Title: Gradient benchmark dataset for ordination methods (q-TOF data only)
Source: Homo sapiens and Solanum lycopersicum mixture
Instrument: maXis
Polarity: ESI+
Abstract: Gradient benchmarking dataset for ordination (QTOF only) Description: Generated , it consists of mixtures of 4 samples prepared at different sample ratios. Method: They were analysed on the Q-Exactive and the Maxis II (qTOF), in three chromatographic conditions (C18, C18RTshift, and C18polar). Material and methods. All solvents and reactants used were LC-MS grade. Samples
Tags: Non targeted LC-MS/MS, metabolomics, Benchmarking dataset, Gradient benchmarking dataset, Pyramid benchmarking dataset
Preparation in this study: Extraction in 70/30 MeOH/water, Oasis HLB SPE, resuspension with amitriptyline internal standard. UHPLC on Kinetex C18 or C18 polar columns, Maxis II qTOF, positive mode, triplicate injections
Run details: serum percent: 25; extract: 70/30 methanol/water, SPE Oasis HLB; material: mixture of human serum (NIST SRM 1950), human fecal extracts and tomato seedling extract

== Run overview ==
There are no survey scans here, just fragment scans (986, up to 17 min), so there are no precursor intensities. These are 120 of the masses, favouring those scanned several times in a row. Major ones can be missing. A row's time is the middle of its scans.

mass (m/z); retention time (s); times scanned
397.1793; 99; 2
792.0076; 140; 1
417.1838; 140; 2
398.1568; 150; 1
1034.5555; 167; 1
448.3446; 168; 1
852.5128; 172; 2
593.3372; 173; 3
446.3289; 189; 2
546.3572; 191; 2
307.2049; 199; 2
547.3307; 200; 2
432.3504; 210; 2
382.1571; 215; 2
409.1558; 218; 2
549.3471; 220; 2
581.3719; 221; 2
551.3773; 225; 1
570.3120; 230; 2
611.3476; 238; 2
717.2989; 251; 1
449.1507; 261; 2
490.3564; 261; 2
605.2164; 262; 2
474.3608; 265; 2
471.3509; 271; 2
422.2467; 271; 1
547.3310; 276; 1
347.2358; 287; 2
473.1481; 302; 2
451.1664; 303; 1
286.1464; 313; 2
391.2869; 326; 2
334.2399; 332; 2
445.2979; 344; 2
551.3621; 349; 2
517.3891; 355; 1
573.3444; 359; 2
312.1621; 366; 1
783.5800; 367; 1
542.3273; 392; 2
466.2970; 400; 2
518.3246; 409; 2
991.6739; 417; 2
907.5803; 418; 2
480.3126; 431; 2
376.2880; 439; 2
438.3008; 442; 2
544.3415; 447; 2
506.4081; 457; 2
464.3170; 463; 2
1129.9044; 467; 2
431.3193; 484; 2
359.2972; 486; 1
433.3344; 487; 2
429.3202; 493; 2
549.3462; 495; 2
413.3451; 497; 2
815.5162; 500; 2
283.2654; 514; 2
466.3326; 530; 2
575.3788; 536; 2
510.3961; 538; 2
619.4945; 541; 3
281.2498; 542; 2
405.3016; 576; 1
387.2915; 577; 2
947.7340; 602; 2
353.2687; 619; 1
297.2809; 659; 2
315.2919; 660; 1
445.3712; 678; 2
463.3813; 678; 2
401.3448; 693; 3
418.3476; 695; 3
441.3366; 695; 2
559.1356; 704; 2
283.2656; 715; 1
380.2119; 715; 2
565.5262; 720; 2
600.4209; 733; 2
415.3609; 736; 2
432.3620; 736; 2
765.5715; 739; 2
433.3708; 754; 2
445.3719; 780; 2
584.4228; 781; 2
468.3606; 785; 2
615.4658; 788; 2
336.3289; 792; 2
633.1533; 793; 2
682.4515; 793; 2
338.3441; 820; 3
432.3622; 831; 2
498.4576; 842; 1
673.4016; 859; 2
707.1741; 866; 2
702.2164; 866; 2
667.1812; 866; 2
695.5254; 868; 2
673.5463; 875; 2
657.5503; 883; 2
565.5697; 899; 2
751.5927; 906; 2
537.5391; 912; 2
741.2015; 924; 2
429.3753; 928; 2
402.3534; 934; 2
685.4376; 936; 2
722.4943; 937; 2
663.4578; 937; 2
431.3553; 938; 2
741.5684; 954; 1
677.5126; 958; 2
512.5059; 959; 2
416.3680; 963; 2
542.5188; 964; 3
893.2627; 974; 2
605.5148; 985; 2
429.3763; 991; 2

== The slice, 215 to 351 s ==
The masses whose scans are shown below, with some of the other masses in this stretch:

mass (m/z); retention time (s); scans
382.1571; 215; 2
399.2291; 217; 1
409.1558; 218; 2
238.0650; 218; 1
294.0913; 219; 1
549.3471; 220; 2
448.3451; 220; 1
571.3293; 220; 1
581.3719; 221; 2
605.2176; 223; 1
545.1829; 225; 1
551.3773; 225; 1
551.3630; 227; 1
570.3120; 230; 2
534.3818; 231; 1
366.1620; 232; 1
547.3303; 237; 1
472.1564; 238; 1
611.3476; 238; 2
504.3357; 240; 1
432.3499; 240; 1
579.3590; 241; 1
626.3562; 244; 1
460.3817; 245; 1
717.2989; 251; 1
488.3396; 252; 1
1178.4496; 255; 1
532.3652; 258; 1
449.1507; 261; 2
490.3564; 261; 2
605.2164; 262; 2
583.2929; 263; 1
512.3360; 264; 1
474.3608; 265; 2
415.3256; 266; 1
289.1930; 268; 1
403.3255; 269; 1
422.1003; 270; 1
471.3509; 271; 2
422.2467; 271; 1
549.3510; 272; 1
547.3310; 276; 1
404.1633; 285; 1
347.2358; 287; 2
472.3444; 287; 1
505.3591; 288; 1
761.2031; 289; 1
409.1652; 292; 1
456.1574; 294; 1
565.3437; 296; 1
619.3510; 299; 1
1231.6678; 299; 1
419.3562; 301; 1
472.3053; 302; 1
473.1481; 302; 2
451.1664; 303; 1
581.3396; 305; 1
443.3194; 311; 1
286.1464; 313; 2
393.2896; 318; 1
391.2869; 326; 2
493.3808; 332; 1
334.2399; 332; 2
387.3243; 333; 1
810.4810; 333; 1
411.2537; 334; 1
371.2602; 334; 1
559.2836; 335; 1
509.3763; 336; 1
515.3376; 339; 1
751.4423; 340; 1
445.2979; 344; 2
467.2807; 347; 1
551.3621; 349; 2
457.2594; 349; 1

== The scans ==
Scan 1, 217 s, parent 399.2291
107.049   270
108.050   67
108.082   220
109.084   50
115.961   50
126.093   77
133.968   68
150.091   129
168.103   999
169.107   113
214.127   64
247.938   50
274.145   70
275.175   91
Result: Tentative composition C23H31N2O4+. This scan alone may not settle the call. Confidence 0.78.
Peak assignments: m/z 107.049 C7H7O+ | m/z 150.091 C9H12NO+ | m/z 168.103 C9H14NO2+ | m/z 274.145 C16H20NO3+ (loss of C7H11NO) | m/z 275.175 C16H23N2O2+ (loss of C7H8O2)

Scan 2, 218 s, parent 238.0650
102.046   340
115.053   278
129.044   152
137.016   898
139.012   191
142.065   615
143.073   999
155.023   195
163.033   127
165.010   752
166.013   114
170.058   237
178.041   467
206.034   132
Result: Tentative composition C12H13ClNO2+. The call may need more than this one scan. Confidence 0.76.
Peak assignments: m/z 102.046 C8H6+• | m/z 137.016 C8H6Cl+ (loss of C4H7NO2) | m/z 142.065 C10H8N+ (loss of C2H5ClO2) | m/z 143.073 C10H9N+• | m/z 165.010 C9H6ClO+ (loss of C3H7NO) | m/z 178.041 C10H9ClN+ (loss of C2H4O2)

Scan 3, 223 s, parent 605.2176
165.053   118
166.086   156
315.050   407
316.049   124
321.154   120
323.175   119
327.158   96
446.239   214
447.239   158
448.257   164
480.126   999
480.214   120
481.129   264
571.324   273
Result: Unassigned.

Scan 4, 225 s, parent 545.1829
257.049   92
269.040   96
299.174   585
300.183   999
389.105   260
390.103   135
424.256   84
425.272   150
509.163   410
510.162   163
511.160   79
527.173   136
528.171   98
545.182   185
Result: Candidate ion formulas, none certain: C30H27F2N4O2S+, score 0.24.

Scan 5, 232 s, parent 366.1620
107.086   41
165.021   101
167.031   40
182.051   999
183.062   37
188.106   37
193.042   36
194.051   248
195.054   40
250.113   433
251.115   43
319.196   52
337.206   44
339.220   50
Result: C16H24N5O3S+; most likely C16H23N5O3S as [M+H]+. No structure assigned. Confidence 0.87. Class: Purine nucleosides.
Chance of each structure for C16H23N5O3S [M+H]+: CSc1nc(NCC=C(C)C)c2ncn(C3CC(O)C(CO)O3)c2n1 (in silico) (0.19) | none of these (0.81)
Peak assignments: m/z 107.086 C8H11+ | m/z 182.051 C8H10N2OS+• | m/z 194.051 C9H10N2OS+• | m/z 250.113 C11H16N5S+ (loss of C5H8O3)

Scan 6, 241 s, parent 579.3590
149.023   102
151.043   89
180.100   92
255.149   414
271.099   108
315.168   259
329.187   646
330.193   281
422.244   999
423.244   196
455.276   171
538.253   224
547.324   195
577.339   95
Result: Tentative composition C33H47N4O5+. This scan alone may not settle the call. Confidence 0.73.
Peak assignments: m/z 149.023 C8H5O3+ | m/z 255.149 C16H19N2O+ | m/z 271.099 C19H13NO+• | m/z 315.168 C13H23N4O5+ | m/z 329.187 C19H25N2O3+ | m/z 330.193 C19H26N2O3+• | m/z 422.244 C25H32N3O3+ (loss of C8H15NO2) | m/z 455.276 C26H37N3O4+•

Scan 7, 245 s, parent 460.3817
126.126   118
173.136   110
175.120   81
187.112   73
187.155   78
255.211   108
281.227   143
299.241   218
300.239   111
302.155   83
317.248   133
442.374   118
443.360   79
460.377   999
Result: Tentative composition C29H50NO3+.

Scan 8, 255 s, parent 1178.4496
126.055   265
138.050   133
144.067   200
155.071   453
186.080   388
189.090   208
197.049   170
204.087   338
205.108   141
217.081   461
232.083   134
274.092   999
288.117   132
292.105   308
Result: Low-mass fragments fit 155.071 C8H11O3+.

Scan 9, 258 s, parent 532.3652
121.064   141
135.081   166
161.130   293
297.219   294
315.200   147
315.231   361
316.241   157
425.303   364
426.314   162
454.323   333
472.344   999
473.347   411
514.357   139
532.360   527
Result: Candidate ion formulas, none certain: C29H51NNaO6+, score 0.10. Low-mass fragments fit 135.081 C9H11O+.

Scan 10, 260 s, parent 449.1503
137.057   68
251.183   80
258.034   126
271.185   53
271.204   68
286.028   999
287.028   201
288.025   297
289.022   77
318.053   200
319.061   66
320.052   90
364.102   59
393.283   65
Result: C22H26ClN2O6+; most likely C22H25ClN2O6 as [M+H]+. No structure assigned. This scan alone may not settle the call. Confidence 0.72.
Chance of each structure for C22H25ClN2O6 [M+H]+: COC(=O)c1c(C)nc(CO)c(C(=O)NC(CC(C)C)C(=O)O)c1-c1ccccc1Cl (in silico) (0.08) | CCOC(=O)c1c(COCCNC(C)=O)nc(C)c(C(=O)OC)c1-c1ccccc1Cl (in silico) (0.05) | none of these (0.87)
Peak assignments: m/z 137.057 C3H9N2O4+ | m/z 286.028 C15H9ClNO3+ (loss of C7H17NO3) | m/z 289.022 C10H10ClN2O6+ (loss of C12H16) | m/z 318.053 C16H13ClNO4+ (loss of C6H13NO2)

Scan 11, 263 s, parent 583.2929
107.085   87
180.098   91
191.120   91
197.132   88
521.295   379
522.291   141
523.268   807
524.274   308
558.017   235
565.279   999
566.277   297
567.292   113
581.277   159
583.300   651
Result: Neutral losses: H2O to 565.279, C2H4O2 to 523.268.

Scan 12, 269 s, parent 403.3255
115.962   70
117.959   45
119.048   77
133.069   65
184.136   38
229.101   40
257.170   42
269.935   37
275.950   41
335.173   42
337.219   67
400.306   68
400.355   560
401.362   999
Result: Tentative composition C26H43O3+. This scan alone may not settle the call. Much of the strong signal is not assigned to this ion.

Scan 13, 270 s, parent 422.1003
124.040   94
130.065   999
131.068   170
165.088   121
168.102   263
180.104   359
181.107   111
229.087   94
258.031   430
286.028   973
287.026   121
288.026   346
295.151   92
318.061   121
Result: Low-mass fragments fit 130.065 C9H8N+, 124.040 C6H6NO2+.

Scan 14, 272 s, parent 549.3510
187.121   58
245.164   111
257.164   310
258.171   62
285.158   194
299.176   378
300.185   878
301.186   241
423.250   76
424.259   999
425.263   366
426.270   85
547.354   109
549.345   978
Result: Tentative composition C32H45N4O4+. Confidence 0.62.
Peak assignments: m/z 245.164 C15H21N2O+ | m/z 257.164 C16H21N2O+ | m/z 258.171 C13H24NO4+ | m/z 299.176 C18H23N2O2+ | m/z 424.259 C25H34N3O3+ (loss of C7H11NO) | m/z 549.345 C32H45N4O4+ (precursor)

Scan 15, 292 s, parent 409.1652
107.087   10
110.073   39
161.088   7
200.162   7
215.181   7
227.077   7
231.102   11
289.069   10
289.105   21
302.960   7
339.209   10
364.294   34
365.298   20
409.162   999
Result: Tentative composition C22H26NaO6+.

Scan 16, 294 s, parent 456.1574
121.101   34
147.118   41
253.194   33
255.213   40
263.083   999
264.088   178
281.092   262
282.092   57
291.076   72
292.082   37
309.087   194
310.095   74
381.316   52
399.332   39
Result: C26H22N3O5+; most likely C26H21N3O5 as [M+H]+. No structure assigned. Confidence 0.88.
Chance of each structure for C26H21N3O5 [M+H]+: O=C(NC(Cc1ccccc1)C(=O)O)c1cc2c([nH]c3ccccc32)c(-c2ccc(CO)o2)n1 (in silico) (0.21) | none of these (0.79)
Peak assignments: m/z 263.083 C16H11N2O2+ (loss of C10H11NO3) | m/z 281.092 C16H13N2O3+ (loss of C10H9NO2) | m/z 291.076 C17H11N2O3+ (loss of C9H11NO2) | m/z 309.087 C17H13N2O4+ (loss of C9H9NO)

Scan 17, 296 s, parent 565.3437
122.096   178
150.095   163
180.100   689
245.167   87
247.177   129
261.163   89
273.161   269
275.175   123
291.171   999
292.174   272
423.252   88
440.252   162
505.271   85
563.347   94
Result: Low-mass fragments fit 122.096 C8H12N+.

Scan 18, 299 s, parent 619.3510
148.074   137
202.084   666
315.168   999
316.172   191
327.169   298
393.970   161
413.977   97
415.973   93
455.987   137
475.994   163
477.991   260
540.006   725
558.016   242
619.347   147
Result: [M+Na]+ of C33H48N4O6, probably Stercobilinogen, CCC1C(=O)NC(Cc2[nH]c(Cc3[nH]c(CC4NC(=O)C(C)C4CC)c(C)c3CCC(=O)O)c(CCC(=O)O)c2C)C1C. Confidence 0.70.
Chance of each structure for C33H48N4O6 [M+Na]+: Stercobilinogen, CCC1C(=O)NC(Cc2[nH]c(Cc3[nH]c(CC4NC(=O)C(C)C4CC)c(C)c3CCC(=O)O)c(CCC(=O)O)c2C)C1C (0.70) | none of these (0.30)
Peak assignments: m/z 148.074 C7H11NNaO+ | m/z 202.084 C10H13NNaO2+ | m/z 315.168 C16H24N2NaO3+ | m/z 619.347 C33H48N4NaO6+ (precursor)

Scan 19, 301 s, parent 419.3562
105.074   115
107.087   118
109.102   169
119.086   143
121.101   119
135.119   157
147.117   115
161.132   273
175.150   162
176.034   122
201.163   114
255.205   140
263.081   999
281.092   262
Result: Tentative composition C27H47O3+. This scan alone may not settle the call. Much of the strong signal is not assigned to this ion.

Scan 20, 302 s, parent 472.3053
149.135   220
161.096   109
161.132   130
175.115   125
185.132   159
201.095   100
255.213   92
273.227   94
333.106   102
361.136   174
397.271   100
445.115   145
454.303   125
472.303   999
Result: Tentative composition C26H43NNaO5+. Another ion of the same compound would help confirm this.

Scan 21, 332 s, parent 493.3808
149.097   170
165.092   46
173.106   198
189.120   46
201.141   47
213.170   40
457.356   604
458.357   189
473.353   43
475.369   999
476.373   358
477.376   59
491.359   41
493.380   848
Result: Tentative composition C32H49N2O2+. This scan alone may not settle the call. Confidence 0.74.
Peak assignments: m/z 149.097 C10H13O+ | m/z 173.106 C11H13N2+ | m/z 457.356 C32H45N2+ (loss of 2 H2O) | m/z 475.369 C32H47N2O+ (loss of H2O) | m/z 493.380 C32H49N2O2+ (precursor)

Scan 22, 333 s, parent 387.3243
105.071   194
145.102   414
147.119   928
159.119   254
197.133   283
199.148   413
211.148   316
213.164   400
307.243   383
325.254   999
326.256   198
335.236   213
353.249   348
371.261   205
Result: Unknown.

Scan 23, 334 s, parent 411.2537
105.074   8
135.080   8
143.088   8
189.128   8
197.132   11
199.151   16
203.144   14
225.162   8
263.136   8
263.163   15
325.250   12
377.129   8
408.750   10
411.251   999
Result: Tentative composition C24H36NaO4+.

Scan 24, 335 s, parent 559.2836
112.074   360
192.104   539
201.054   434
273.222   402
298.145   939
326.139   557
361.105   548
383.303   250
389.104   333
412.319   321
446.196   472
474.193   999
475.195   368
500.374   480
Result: Tentative composition C33H39N2O6+. Confidence 0.67.
Chance of each structure for C33H38N2O6 [M+H]+: O=C(C1C=CC(c2ccc3c(c2)OCO3)C(C(=O)N2CCCCC2)C1Cc1ccc2c(c1)OCO2)N1CCCCC1 (in silico) (0.07) | O=C(C1C=CC(c2ccc3c(c2)OCO3)C(Cc2ccc3c(c2)OCO3)C1C(=O)N1CCCCC1)N1CCCCC1 (in silico) (0.03) | none of these (0.90)
Peak assignments: m/z 201.054 C12H9O3+ | m/z 273.222 C19H29O+ | m/z 298.145 C18H20NO3+ | m/z 326.139 C19H20NO4+ | m/z 361.105 C22H17O5+ (loss of C11H22N2O) | m/z 446.196 C27H28NO5+ (loss of C6H11NO) | m/z 474.193 C28H28NO6+ (loss of C5H11N)

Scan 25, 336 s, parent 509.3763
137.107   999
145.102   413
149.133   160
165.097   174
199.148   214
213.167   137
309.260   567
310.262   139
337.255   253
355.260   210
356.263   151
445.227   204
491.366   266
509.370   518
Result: Low-mass fragments fit 149.133 C11H17+, 137.107 C8H13N2+.

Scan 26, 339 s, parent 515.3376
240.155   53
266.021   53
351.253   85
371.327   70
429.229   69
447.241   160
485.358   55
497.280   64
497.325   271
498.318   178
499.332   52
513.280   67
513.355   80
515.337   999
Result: Tentative composition C29H48NaO6+.

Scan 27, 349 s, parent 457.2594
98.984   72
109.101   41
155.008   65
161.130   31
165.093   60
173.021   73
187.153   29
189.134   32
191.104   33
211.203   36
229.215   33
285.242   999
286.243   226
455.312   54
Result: Likely the lipid LPG 14:0 (C20H41O9P, [M+H]+). This scan alone may not settle the call. Confidence 0.71.
Peak assignments: m/z 98.984 H4O4P+ | m/z 109.101 C8H13+ | m/z 173.021 C3H10O6P+ | m/z 285.242 C17H33O3+ (loss of C3H9O6P)

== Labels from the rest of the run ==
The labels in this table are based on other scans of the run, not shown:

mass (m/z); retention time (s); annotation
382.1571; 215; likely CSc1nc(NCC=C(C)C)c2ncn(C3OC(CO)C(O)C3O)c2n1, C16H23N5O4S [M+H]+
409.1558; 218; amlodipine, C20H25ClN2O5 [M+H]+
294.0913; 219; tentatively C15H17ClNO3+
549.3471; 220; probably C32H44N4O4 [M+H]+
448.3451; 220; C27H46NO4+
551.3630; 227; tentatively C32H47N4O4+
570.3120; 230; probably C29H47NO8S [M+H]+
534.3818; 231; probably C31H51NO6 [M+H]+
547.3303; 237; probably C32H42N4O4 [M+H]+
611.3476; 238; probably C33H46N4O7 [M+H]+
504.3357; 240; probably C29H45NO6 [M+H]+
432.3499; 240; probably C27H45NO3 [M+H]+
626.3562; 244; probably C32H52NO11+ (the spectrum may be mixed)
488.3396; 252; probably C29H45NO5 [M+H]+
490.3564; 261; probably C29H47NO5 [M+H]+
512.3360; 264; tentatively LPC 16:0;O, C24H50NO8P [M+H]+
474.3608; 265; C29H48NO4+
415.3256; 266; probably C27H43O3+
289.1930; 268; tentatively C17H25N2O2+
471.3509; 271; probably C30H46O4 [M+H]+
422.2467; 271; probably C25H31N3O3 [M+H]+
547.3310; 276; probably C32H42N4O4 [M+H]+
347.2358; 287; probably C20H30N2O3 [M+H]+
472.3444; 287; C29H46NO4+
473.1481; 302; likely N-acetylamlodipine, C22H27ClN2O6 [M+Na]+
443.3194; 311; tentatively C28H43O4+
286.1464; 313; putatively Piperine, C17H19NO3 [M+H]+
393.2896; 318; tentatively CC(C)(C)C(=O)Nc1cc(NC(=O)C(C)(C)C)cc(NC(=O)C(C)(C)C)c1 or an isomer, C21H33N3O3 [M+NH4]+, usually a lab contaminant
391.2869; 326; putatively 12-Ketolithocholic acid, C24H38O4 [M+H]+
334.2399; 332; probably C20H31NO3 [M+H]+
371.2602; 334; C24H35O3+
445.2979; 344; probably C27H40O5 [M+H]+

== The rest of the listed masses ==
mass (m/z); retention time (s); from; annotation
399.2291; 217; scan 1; tentatively C23H31N2O4+
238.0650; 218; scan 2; tentatively C12H13ClNO2+
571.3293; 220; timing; probably [M+Na]+ of the molecule that gives 549.3471 (C32H44N4O4)
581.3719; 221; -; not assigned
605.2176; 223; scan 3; not assigned
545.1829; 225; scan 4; not assigned
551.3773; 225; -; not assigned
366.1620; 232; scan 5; probably C16H23N5O3S [M+H]+
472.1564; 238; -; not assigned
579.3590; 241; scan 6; tentatively C33H47N4O5+
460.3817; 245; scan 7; tentatively C29H50NO3+
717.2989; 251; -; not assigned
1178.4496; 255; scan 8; not assigned
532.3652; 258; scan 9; not assigned
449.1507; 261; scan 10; probably C22H25ClN2O6 [M+H]+
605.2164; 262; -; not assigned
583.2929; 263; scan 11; not assigned
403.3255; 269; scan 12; tentatively C26H43O3+ (the spectrum may be mixed)
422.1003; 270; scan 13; not assigned
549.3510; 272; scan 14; tentatively C32H45N4O4+
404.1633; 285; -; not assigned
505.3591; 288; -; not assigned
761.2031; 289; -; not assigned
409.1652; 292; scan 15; tentatively C22H26NaO6+
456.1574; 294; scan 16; probably C26H21N3O5 [M+H]+
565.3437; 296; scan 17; not assigned
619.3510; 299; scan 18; likely Stercobilinogen, C33H48N4O6 [M+Na]+
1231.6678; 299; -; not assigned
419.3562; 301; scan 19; tentatively C27H47O3+ (the spectrum may be mixed)
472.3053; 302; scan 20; tentatively C26H43NNaO5+
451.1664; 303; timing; probably [M+H]+ of the molecule that gives 473.1481 (likely N-acetylamlodipine)
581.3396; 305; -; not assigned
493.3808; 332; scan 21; tentatively C32H49N2O2+
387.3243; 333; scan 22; not assigned
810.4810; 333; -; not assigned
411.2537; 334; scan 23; tentatively C24H36NaO4+
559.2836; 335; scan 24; tentatively C33H39N2O6+
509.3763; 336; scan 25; not assigned
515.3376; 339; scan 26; tentatively C29H48NaO6+
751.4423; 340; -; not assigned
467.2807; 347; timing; probably [M+Na]+ of the molecule that gives 445.2979 (C27H40O5)
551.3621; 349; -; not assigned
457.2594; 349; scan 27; likely LPG 14:0, C20H41O9P [M+H]+

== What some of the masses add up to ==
- At 220 s, 2 masses probably come from one molecule, C32H44N4O4: 549.3471 [M+H]+ and 571.3293 [M+Na]+.
- At 302 s, 2 masses probably come from one molecule, likely N-acetylamlodipine (C22H27ClN2O6): 473.1481 [M+Na]+ and 451.1664 [M+H]+.
- At 344 s, 2 masses probably come from one molecule, C27H40O5: 445.2979 [M+H]+ and 467.2807 [M+Na]+.